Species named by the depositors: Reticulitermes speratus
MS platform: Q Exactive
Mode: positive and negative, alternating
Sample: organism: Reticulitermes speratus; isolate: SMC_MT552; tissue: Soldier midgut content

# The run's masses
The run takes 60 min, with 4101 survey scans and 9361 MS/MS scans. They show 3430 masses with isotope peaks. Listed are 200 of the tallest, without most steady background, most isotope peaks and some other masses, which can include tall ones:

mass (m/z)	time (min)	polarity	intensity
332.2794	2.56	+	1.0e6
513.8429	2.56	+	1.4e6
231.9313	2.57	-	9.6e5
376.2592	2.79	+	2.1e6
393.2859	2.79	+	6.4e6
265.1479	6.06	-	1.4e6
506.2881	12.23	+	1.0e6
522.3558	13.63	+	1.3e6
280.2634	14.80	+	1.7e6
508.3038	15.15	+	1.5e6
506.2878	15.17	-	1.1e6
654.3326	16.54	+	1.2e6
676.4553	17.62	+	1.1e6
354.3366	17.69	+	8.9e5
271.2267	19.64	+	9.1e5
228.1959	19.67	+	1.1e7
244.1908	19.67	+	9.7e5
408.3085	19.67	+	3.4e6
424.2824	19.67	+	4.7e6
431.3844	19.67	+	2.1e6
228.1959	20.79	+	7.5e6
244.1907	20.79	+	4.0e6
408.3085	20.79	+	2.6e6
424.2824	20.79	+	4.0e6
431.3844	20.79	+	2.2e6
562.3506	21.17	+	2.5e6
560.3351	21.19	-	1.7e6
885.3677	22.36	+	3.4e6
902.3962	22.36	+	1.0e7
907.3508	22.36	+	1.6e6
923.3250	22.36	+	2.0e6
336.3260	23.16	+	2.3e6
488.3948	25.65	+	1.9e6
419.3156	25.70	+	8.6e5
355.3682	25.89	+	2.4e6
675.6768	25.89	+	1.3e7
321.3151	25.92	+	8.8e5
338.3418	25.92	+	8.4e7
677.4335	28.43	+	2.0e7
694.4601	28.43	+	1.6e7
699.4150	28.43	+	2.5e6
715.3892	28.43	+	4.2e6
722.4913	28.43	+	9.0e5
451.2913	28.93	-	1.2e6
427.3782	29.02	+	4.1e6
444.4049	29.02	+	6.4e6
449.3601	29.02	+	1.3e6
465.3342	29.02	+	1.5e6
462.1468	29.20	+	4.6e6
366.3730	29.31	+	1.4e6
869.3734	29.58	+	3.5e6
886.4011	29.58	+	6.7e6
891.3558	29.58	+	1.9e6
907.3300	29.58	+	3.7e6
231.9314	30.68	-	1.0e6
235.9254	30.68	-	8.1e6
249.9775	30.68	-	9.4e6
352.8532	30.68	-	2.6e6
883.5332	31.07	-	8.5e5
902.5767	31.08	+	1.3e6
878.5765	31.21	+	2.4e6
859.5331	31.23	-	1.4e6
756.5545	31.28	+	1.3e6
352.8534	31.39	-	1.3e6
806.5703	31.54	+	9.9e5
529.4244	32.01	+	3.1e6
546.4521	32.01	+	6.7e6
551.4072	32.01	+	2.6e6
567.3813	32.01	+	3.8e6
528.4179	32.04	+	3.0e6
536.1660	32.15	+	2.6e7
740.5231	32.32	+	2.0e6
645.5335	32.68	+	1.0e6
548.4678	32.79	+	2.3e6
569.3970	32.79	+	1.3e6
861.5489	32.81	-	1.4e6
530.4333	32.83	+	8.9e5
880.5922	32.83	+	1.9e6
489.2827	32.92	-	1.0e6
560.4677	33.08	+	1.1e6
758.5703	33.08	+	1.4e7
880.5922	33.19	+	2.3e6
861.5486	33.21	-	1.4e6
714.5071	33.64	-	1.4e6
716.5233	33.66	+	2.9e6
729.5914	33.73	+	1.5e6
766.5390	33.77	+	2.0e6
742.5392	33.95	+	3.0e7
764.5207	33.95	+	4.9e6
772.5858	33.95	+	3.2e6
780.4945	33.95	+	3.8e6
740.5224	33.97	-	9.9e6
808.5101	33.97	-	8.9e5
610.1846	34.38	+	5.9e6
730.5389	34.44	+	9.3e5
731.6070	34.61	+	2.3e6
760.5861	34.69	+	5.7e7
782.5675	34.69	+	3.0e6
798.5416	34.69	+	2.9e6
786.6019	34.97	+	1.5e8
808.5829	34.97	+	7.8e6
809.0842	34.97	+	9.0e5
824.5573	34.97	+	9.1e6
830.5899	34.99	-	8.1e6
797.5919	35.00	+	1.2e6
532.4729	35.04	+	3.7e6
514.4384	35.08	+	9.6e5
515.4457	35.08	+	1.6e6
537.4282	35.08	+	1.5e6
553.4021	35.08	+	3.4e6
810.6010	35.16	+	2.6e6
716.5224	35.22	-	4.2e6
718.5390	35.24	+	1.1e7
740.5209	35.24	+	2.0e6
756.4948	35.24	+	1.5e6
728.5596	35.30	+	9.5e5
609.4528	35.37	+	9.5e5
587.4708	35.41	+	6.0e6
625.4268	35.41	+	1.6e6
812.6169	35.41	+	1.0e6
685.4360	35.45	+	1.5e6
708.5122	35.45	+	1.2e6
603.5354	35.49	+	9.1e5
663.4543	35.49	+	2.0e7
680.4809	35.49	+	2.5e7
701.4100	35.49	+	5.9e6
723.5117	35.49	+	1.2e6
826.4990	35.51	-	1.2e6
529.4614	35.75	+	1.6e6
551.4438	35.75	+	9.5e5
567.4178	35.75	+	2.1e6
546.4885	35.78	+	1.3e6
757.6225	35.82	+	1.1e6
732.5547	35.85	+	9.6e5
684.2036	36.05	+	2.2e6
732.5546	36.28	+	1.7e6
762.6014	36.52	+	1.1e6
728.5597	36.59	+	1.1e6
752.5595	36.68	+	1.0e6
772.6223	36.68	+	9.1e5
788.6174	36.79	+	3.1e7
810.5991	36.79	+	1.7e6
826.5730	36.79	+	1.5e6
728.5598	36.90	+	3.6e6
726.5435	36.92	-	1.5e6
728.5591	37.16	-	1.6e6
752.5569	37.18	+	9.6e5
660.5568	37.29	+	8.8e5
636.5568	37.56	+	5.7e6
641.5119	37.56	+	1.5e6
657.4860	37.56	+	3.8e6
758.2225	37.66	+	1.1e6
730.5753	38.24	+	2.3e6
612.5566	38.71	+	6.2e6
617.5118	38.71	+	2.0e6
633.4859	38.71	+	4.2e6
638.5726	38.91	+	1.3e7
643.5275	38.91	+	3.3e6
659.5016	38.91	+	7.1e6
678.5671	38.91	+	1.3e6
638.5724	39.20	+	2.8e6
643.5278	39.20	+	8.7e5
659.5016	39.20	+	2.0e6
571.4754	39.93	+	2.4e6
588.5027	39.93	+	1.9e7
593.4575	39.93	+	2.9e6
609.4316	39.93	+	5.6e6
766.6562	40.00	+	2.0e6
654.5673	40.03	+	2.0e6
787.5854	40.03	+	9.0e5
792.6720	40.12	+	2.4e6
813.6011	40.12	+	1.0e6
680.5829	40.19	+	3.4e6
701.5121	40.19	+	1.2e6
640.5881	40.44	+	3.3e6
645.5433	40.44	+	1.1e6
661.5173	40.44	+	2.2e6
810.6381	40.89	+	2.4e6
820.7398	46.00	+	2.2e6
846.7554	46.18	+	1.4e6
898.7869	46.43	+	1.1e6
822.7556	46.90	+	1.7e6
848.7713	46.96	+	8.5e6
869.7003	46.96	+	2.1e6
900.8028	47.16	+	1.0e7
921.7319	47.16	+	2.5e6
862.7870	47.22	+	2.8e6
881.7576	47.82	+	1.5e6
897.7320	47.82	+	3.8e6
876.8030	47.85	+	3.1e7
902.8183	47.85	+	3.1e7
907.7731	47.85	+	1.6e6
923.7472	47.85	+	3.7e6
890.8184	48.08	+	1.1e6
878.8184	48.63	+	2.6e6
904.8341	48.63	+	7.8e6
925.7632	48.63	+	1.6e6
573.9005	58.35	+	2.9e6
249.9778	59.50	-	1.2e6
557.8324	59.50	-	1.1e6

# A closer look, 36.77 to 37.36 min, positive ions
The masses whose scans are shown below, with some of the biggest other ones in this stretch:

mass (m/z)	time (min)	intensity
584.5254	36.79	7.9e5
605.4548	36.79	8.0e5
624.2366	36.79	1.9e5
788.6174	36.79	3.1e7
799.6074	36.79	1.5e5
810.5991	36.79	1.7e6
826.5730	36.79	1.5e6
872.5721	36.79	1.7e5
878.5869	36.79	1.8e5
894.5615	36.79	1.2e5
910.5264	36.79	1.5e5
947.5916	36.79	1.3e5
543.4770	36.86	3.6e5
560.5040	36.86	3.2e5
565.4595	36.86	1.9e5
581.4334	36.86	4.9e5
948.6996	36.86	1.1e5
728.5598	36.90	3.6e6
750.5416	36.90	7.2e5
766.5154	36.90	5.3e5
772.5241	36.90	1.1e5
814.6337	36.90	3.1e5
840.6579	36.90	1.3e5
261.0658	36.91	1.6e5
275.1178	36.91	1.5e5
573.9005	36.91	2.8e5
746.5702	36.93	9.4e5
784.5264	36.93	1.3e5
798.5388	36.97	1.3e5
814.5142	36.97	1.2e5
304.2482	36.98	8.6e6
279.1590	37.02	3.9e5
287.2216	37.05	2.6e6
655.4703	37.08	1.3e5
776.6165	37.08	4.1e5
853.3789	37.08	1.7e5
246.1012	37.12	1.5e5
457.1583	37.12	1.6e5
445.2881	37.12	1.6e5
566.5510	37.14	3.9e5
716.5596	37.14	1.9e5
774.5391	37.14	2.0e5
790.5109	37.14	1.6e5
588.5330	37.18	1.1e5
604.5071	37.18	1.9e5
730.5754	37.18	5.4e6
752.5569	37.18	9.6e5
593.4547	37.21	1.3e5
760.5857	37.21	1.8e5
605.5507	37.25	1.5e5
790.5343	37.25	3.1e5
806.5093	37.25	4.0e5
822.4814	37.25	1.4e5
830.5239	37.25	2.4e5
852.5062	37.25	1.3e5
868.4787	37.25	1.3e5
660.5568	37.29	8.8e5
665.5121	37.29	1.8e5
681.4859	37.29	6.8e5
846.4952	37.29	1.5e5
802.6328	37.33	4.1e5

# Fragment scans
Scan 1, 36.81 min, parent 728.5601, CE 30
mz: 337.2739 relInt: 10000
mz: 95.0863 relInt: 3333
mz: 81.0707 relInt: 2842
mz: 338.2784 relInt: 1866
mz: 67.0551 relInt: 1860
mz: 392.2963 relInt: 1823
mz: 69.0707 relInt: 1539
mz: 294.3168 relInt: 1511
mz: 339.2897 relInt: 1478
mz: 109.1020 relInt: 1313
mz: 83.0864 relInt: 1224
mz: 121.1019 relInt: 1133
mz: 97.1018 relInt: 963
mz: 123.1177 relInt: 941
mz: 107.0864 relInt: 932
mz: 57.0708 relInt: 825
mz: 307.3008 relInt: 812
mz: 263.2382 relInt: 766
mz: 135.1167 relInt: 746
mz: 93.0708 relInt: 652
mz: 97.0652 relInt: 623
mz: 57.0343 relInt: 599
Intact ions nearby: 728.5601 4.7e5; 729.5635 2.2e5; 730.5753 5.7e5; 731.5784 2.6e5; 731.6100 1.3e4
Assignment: Assigned product ions: 392.2963 C27H38NO+, 337.2739 C21H37O3+, 95.0863 C7H11+, 81.0707 C6H9+, 69.0707 C5H9+, 67.0551 C5H7+. Composition C41H79NO7P+; not identified further. Estimated probability 1.00. Class: Glycerophospholipids.

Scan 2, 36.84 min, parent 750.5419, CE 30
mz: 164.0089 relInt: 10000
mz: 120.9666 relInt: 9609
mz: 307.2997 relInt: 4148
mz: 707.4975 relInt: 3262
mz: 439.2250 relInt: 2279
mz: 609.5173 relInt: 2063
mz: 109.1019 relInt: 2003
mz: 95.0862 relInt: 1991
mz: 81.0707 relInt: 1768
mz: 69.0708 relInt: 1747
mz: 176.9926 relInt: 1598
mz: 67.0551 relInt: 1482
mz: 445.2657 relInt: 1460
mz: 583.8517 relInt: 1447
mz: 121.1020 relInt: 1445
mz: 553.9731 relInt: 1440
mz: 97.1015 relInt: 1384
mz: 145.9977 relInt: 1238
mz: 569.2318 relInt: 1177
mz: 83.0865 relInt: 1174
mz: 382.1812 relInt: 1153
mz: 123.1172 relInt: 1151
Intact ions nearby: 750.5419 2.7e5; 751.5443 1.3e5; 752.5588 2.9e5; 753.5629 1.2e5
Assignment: Elutes with scan 1, and the two masses fit one molecule, C41H78NO7P, as [M+H]+ there and [M+Na]+ here. So this ion is probably C41H78NNaO7P+.

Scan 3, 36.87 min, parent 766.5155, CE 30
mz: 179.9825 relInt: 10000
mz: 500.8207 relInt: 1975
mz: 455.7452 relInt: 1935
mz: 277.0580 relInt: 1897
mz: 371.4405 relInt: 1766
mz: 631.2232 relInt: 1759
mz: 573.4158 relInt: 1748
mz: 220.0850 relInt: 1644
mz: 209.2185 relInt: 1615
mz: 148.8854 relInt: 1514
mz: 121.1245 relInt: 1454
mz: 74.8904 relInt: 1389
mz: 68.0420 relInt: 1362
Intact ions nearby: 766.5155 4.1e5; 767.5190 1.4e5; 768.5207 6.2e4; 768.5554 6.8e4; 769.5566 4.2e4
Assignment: Appears at about the same time as scan 2, and together they fit one molecule, C41H78NO7P, as [M+Na]+ there and [M+K]+ here. That would make the ion C41H78KNO7P+.

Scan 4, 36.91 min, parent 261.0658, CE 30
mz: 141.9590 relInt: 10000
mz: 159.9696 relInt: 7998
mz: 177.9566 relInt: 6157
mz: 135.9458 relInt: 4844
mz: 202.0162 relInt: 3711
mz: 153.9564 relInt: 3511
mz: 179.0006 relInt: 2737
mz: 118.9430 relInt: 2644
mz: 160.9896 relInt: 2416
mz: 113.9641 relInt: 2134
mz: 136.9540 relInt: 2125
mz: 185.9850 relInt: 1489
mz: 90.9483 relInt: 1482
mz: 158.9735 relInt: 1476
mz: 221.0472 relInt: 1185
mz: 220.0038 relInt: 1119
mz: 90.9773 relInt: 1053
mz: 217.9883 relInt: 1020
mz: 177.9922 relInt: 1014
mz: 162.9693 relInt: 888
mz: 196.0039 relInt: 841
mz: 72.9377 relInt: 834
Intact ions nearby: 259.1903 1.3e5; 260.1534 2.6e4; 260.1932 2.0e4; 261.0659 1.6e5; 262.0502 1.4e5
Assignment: Reads as iron adduct ion (FeC9H19NO4+). Estimated probability 0.83.

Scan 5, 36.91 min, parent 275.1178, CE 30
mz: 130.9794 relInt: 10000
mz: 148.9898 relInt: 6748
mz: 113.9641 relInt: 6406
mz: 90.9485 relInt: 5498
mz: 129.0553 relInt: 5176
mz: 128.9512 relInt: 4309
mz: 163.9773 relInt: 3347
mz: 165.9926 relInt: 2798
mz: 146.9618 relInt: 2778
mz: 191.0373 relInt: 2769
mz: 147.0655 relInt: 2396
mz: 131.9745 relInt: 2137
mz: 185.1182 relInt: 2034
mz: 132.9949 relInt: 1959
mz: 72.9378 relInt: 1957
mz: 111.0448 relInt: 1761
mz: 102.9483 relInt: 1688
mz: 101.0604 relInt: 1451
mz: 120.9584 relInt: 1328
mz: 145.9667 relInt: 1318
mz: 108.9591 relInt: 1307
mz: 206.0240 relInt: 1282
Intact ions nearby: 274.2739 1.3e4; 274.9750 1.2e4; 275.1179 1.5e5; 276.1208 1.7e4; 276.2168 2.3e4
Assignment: Reads as iron adduct ion (FeC11H25NO3+). Estimated probability 0.91.

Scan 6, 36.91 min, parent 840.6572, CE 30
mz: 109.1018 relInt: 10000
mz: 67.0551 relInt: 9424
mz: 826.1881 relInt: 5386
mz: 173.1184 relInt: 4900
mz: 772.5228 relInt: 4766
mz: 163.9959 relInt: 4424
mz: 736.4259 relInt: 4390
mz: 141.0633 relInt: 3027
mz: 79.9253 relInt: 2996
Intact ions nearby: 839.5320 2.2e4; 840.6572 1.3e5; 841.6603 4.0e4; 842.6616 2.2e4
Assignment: Likely formula C48H86O10 ([M+NH4]+, ion C48H90NO10+). This scan alone may not settle the call. Estimated probability 0.72.

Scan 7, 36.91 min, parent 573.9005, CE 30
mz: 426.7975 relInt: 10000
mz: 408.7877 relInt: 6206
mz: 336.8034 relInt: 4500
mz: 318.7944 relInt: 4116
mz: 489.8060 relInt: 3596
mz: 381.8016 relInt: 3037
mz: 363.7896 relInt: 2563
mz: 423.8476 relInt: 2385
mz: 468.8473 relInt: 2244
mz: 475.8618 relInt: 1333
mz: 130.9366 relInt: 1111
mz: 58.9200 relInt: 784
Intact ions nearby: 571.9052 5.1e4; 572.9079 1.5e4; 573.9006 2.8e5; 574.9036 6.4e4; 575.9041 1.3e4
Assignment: Reads as inorganic or metal-containing ion. Estimated probability 0.80.

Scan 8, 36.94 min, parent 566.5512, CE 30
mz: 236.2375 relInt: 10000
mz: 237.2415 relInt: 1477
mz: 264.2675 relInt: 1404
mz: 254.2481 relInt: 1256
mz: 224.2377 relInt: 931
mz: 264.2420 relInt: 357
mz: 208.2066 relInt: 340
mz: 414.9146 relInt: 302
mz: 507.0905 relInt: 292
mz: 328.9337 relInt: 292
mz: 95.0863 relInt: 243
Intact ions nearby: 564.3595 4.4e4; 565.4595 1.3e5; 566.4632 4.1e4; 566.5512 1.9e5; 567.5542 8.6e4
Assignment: Fragment formulas: 254.2481 C16H32NO+, 236.2375 C16H30N+. Probably Cer 36:1;O2, C36H71NO3, as [M+H]+. Estimated probability 0.76.

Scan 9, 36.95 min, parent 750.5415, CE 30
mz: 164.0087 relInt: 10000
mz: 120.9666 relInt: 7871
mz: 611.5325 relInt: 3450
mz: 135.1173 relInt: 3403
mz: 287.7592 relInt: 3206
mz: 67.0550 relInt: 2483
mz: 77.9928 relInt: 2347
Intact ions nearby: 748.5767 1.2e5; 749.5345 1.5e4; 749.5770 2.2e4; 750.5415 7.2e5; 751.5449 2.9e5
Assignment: Comes out with scan 1, and the two masses fit one molecule, C41H78NO7P, as [M+H]+ there and [M+Na]+ here. So this ion is probably C41H78NNaO7P+.

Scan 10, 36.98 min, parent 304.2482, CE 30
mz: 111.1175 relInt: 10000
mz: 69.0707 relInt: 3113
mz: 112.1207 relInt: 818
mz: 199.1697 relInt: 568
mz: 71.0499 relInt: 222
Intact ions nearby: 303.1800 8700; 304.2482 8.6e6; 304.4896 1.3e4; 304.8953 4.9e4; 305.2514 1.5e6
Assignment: Fragments: 111.1175 C8H15+, 69.0707 C5H9+. Likely 2,2,4-Trimethyl-1,3-pentadienol diisobutyrate, CC(C)C(=O)OCC(C)(C)C(OC(=O)C(C)C)C(C)C (C16H30O4, [M+NH4]+). Estimated probability 0.87. Class: Carboxylic acids and derivatives.
Candidates for C16H30O4 [M+NH4]+, with the chance of each:
2,2,4-Trimethyl-1,3-pentadienol diisobutyrate, CC(C)C(=O)OCC(C)(C)C(OC(=O)C(C)C)C(C)C 87%
(3-butanoyloxy-2,2,4-trimethylpentyl) butanoate, CCCC(=O)OCC(C)(C)C(OC(=O)CCC)C(C)C 4%
not listed 9%

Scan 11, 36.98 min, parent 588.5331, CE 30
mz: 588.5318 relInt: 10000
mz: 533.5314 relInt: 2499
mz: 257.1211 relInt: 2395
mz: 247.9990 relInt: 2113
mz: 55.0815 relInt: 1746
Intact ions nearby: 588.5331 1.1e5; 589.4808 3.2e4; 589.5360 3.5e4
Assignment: Appears at about the same time as scan 8, and together they fit one molecule, C36H71NO3, as [M+H]+ there and [M+Na]+ here. The ion is then C36H71NNaO3+.

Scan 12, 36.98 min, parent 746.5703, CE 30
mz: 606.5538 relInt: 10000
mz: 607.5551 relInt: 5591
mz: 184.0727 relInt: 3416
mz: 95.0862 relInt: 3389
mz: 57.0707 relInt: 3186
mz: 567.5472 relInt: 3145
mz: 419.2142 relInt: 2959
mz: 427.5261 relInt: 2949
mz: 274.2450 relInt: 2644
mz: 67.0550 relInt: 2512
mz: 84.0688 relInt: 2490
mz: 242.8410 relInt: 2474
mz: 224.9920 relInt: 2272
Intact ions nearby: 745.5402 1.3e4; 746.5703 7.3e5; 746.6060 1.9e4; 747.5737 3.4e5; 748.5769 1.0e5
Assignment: Best ion formula, uncertain: C41H81NO8P+. This scan alone may not settle the call.

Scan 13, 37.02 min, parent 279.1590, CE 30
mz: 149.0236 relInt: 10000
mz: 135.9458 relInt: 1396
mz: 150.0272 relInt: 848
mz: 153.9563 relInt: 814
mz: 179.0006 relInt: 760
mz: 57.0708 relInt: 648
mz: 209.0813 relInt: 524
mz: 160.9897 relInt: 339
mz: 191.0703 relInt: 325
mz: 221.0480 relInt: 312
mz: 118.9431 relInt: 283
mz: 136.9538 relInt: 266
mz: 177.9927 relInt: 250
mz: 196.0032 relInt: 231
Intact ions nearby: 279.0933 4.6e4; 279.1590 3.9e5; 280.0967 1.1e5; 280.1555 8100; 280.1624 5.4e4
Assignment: Assigned product ions: 209.0813 C11H13O4+, 149.0236 C8H5O3+, 57.0708 C4H9+. Likely formula C16H22O4 ([M+H]+, ion C16H23O4+). Estimated probability 1.00. Class: Benzene and substituted derivatives.

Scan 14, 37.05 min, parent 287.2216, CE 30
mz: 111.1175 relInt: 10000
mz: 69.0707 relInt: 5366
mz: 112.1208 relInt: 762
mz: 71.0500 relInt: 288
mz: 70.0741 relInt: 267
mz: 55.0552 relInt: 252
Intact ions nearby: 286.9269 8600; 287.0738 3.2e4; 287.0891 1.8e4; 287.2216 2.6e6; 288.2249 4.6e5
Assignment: Fragment formulas: 111.1175 C8H15+, 71.0500 C4H7O+, 69.0707 C5H9+, 55.0552 C4H7+. C16H30O4, seen as [M+H]+. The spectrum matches 2,2,4-Trimethyl-1,3-pentadienol diisobutyrate, CC(C)C(=O)OCC(C)(C)C(OC(=O)C(C)C)C(C)C (MSI level 2). Class: Organic acids and derivatives > Carboxylic acids and derivatives.

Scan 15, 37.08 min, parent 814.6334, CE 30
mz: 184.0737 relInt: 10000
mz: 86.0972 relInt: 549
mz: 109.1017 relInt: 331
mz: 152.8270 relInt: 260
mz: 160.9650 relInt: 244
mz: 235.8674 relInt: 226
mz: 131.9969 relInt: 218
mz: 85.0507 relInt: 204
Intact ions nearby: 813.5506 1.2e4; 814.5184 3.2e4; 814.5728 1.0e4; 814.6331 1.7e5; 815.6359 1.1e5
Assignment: Assigned ions: 184.0737 C5H15NO4P+, 86.0972 C5H12N+. Fragments are those of a phosphatidylcholine. Mass fits PC 38:2, C46H88NO8P, as [M+H]+.

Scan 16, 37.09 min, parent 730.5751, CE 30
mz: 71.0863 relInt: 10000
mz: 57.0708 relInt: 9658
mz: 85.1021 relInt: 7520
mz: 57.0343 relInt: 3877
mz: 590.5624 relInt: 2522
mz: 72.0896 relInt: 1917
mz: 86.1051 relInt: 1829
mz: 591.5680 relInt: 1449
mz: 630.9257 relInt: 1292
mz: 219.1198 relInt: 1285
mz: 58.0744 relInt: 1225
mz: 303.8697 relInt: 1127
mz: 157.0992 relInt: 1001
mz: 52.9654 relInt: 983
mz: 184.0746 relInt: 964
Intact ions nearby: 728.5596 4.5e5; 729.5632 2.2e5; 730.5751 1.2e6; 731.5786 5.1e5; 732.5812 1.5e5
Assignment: Assigned product ions: 85.1021 C6H13+, 71.0863 C5H11+, 57.0708 C4H9+. Best ion formula, uncertain: C41H81NO7P+. Estimated probability 0.56.

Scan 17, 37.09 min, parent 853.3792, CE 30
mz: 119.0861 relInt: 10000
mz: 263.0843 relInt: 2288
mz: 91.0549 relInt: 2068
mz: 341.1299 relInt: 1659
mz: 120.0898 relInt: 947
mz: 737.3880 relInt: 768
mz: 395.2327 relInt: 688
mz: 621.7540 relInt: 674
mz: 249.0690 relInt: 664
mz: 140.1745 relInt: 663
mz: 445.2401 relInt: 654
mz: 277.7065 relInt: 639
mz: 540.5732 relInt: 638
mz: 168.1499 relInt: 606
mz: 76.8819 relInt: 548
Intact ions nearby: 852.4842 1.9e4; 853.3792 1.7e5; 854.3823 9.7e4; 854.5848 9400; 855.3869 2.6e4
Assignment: Fragments: 263.0843 C14H16O3P+, 119.0861 C9H11+, 91.0549 C7H7+. Tentatively CC(C)(c1ccccc1)c1ccc(OP2OCC3(CO2)COP(Oc2ccc(C(C)(C)c4ccccc4)cc2C(C)(C)c2ccccc2)OC3)c(C(C)(C)c2ccccc2)c1 (C53H58O6P2, [M+H]+). Estimated probability 0.54.
Candidates for C53H58O6P2 [M+H]+, with the chance of each:
CC(C)(c1ccccc1)c1ccc(OP2OCC3(CO2)COP(Oc2ccc(C(C)(C)c4ccccc4)cc2C(C)(C)c2ccccc2)OC3)c(C(C)(C)c2ccccc2)c1 54%
CC(C)(c1ccccc1)c1ccc(OP2OCC3(CO2)COP(Oc2ccc(C(C)(C)c4ccccc4)cc2C(C)(C)c2ccccc2)OC3)c(CCCc2ccccc2)c1 7%
not listed 39%

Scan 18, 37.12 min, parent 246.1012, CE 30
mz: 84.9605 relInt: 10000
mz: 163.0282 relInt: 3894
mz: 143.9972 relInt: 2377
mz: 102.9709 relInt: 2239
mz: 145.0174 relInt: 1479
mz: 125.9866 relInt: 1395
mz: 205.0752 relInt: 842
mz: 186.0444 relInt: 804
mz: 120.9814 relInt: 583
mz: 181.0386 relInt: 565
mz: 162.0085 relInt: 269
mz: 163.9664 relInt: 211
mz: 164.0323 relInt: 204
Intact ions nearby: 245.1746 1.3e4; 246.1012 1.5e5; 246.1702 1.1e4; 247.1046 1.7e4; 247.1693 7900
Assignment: Reads as calcium adduct ion (CaC9H20NO4+). Estimated probability 0.85.

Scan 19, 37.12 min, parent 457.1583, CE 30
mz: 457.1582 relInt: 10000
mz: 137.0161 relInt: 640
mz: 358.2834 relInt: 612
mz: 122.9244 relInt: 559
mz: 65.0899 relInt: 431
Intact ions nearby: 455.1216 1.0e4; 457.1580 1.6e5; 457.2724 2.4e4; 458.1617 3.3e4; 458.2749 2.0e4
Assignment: Best ion formula, uncertain: C21H26N2NaO8+. This ion alone may not settle the call.

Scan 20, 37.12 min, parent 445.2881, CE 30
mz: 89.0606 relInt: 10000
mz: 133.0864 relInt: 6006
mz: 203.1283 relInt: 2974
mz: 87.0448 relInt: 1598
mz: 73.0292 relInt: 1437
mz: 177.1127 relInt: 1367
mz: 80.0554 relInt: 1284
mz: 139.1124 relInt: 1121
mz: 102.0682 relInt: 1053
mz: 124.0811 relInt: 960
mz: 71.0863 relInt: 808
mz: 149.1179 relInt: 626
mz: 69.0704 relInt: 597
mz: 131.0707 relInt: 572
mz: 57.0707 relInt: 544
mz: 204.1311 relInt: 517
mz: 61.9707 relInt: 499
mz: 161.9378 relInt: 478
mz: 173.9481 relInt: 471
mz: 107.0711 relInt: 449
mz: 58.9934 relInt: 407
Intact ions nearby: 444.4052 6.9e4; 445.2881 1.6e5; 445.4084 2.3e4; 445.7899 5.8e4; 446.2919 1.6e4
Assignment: Unassigned.

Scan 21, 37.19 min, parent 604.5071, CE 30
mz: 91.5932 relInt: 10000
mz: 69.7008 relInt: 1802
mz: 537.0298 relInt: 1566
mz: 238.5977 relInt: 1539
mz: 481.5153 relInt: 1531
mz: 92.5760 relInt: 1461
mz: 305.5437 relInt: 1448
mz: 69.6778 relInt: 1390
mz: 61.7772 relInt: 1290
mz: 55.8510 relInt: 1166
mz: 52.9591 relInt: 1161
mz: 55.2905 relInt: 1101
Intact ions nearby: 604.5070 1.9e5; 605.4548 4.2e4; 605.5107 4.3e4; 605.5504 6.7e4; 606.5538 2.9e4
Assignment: This mass peaks at the same time as that of scan 8, and together they fit one molecule, C36H71NO3, as [M+H]+ there and [M+K]+ here. So this ion is probably C36H71KNO3+.

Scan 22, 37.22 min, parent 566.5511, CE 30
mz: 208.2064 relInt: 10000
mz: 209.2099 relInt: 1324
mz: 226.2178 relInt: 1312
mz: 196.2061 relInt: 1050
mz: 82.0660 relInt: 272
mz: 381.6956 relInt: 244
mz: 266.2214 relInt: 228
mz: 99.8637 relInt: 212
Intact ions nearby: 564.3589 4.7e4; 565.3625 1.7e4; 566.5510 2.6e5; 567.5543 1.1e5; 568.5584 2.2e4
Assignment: Tentatively the lipid Cer 36:1;O2 (C36H71NO3, [M+H]+). Estimated probability 0.62.

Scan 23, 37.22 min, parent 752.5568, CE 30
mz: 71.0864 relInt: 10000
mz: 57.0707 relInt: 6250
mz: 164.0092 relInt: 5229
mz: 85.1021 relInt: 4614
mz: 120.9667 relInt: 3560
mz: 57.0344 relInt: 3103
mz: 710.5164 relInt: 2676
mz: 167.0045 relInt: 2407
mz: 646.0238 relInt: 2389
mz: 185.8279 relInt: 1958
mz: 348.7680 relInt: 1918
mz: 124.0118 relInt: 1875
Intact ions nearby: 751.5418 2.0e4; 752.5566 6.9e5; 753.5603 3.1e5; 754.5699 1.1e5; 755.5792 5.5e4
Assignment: Comes out with scan 16, and together they fit one molecule, C41H80NO7P, as [M+H]+ there and [M+Na]+ here. That would make the ion C41H80NNaO7P+.

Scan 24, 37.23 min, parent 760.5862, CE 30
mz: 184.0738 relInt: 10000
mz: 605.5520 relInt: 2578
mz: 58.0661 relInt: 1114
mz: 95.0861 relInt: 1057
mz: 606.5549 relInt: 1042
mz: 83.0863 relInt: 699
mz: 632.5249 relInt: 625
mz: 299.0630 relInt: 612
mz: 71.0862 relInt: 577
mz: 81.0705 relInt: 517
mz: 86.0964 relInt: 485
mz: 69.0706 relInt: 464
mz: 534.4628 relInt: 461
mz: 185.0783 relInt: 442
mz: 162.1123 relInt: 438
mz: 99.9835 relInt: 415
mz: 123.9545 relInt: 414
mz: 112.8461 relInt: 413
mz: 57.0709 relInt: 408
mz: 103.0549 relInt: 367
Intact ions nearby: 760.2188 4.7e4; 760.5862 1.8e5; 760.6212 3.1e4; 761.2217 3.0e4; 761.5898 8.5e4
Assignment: Peaks explained: 605.5520 C39H73O4+, 184.0738 C5H15NO4P+. phosphatidylcholine; PC 34:1; C42H82NO8P; [M+H]+.

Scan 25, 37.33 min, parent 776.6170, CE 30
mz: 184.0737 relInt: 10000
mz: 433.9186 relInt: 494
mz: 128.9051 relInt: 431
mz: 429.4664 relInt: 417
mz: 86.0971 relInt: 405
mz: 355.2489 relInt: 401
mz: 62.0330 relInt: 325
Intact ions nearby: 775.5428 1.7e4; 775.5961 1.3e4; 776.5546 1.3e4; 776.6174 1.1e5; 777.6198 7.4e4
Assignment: Peaks explained: 355.2489 C20H35O5+, 184.0737 C5H15NO4P+, 86.0971 C5H12N+. phosphatidylcholine; PC 35:0; C43H86NO8P; [M+H]+.

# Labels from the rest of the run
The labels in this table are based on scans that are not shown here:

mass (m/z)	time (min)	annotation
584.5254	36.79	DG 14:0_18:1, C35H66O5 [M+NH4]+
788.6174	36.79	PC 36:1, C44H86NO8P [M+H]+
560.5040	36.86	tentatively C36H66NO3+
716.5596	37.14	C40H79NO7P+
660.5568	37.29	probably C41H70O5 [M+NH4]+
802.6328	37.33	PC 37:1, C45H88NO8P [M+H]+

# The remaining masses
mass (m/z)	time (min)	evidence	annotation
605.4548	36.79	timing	probably [M+K]+ of the molecule that gives 584.5254 (DG 14:0_18:1)
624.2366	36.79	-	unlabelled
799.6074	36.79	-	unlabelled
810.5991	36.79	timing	probably [M+Na]+ of the molecule that gives 788.6174 (PC 36:1)
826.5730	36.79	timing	probably [M+K]+ of the molecule that gives 788.6174 (PC 36:1)
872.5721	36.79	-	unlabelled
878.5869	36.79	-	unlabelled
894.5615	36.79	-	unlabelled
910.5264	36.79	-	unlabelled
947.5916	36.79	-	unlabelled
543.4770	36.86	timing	probably [M+H]+ of the molecule that gives 560.5040 (tentatively C36H62O3)
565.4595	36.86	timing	probably [M+Na]+ of the molecule that gives 560.5040 (tentatively C36H62O3)
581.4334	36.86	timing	probably [M+K]+ of the molecule that gives 560.5040 (tentatively C36H62O3)
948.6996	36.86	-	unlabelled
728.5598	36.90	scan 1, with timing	probably [M+H]+ of the molecule that gives 750.5416 (C41H78NO7P)
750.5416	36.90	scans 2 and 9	probably C41H78NO7P [M+Na]+
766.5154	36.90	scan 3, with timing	probably [M+K]+ of the molecule that gives 750.5416 (C41H78NO7P)
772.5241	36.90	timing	probably [M+2Na-H]+ of the molecule that gives 750.5416 (C41H78NO7P)
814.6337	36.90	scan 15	PC 38:2, C46H88NO8P [M+H]+
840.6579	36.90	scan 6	probably C48H86O10 [M+NH4]+
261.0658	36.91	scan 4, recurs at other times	probably an iron adduct ion (perhaps background, or a peak's tail)
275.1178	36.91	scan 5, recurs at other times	probably an iron adduct ion (perhaps background, or a peak's tail)
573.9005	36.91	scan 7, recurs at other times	probably an inorganic or metal-containing ion (perhaps background, or a peak's tail)
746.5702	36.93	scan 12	tentatively C41H81NO8P+
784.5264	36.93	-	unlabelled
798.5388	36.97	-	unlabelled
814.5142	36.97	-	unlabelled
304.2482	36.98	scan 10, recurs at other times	likely 2,2,4-Trimethyl-1,3-pentadienol diisobutyrate, C16H30O4 [M+NH4]+, usually a lab contaminant (perhaps background, or a peak's tail)
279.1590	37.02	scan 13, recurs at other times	probably C16H22O4 [M+H]+ (perhaps background, or a peak's tail)
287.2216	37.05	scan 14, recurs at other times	putatively 2,2,4-Trimethyl-1,3-pentadienol diisobutyrate, C16H30O4 [M+H]+, usually a lab contaminant (perhaps background, or a peak's tail)
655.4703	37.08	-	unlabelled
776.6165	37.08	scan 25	PC 35:0, C43H86NO8P [M+H]+
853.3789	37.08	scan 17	tentatively CC(C)(c1ccccc1)c1ccc(OP2OCC3(CO2)COP(Oc2ccc(C(C)(C)c4ccccc4)cc2C(C)(C)c2ccccc2)OC3)c(C(C)(C)c2ccccc2)c1, C53H58O6P2 [M+H]+
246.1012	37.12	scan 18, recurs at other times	probably a calcium adduct ion (perhaps background, or a peak's tail)
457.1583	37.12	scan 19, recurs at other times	tentatively C21H26N2NaO8+ (perhaps background, or a peak's tail)
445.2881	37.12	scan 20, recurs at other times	unlabelled (perhaps background, or a peak's tail)
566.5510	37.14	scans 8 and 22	likely Cer 36:1;O2, C36H71NO3 [M+H]+
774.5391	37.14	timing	probably [M+2Na-H]+ of the molecule that gives 730.5754 (tentatively C41H80NO7P)
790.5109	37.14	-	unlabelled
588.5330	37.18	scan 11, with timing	probably [M+Na]+ of the molecule that gives 566.5510 (likely Cer 36:1;O2)
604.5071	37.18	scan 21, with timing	probably [M+K]+ of the molecule that gives 566.5510 (likely Cer 36:1;O2)
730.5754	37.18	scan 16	tentatively C41H81NO7P+, which with 752.5569 and 774.5391 fits [M+H]+ of C41H80NO7P
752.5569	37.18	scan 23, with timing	probably [M+Na]+ of the molecule that gives 730.5754 (tentatively C41H80NO7P)
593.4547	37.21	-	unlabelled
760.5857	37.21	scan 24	PC 34:1, C42H82NO8P [M+H]+
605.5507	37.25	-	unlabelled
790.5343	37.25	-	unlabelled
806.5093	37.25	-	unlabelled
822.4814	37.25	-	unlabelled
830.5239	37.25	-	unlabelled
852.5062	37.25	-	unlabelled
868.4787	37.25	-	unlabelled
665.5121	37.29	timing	probably [M+Na]+ of the molecule that gives 660.5568 (C41H70O5)
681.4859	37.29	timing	probably [M+K]+ of the molecule that gives 660.5568 (C41H70O5)
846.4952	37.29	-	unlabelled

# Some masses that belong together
- At 36.79 min, 3 masses probably come from one molecule, PC 36:1 (C44H86NO8P): 788.6174 [M+H]+, 810.5991 [M+Na]+ and 826.5730 [M+K]+.
- At 36.79 min, 2 masses probably come from one molecule, DG 14:0_18:1 (C35H66O5): 584.5254 [M+NH4]+ and 605.4548 [M+K]+.
- At 36.86 min, 4 masses probably come from one molecule, C36H62O3: 560.5040 [M+NH4]+, 543.4770 [M+H]+, 565.4595 [M+Na]+ and 581.4334 [M+K]+.
- At 36.90 min, 4 masses probably come from one molecule, C41H78NO7P: 750.5416 [M+Na]+, 728.5598 [M+H]+, 766.5154 [M+K]+ and 772.5241 [M+2Na-H]+.
- At 37.14 min, 3 masses probably come from one molecule, likely Cer 36:1;O2 (C36H71NO3): 566.5510 [M+H]+, 588.5330 [M+Na]+ and 604.5071 [M+K]+.
- At 37.18 min, 3 masses probably come from one molecule, C41H80NO7P: 730.5754 [M+H]+, 752.5569 [M+Na]+ and 774.5391 [M+2Na-H]+.
- At 37.29 min, 3 masses probably come from one molecule, C41H70O5: 660.5568 [M+NH4]+, 665.5121 [M+Na]+ and 681.4859 [M+K]+.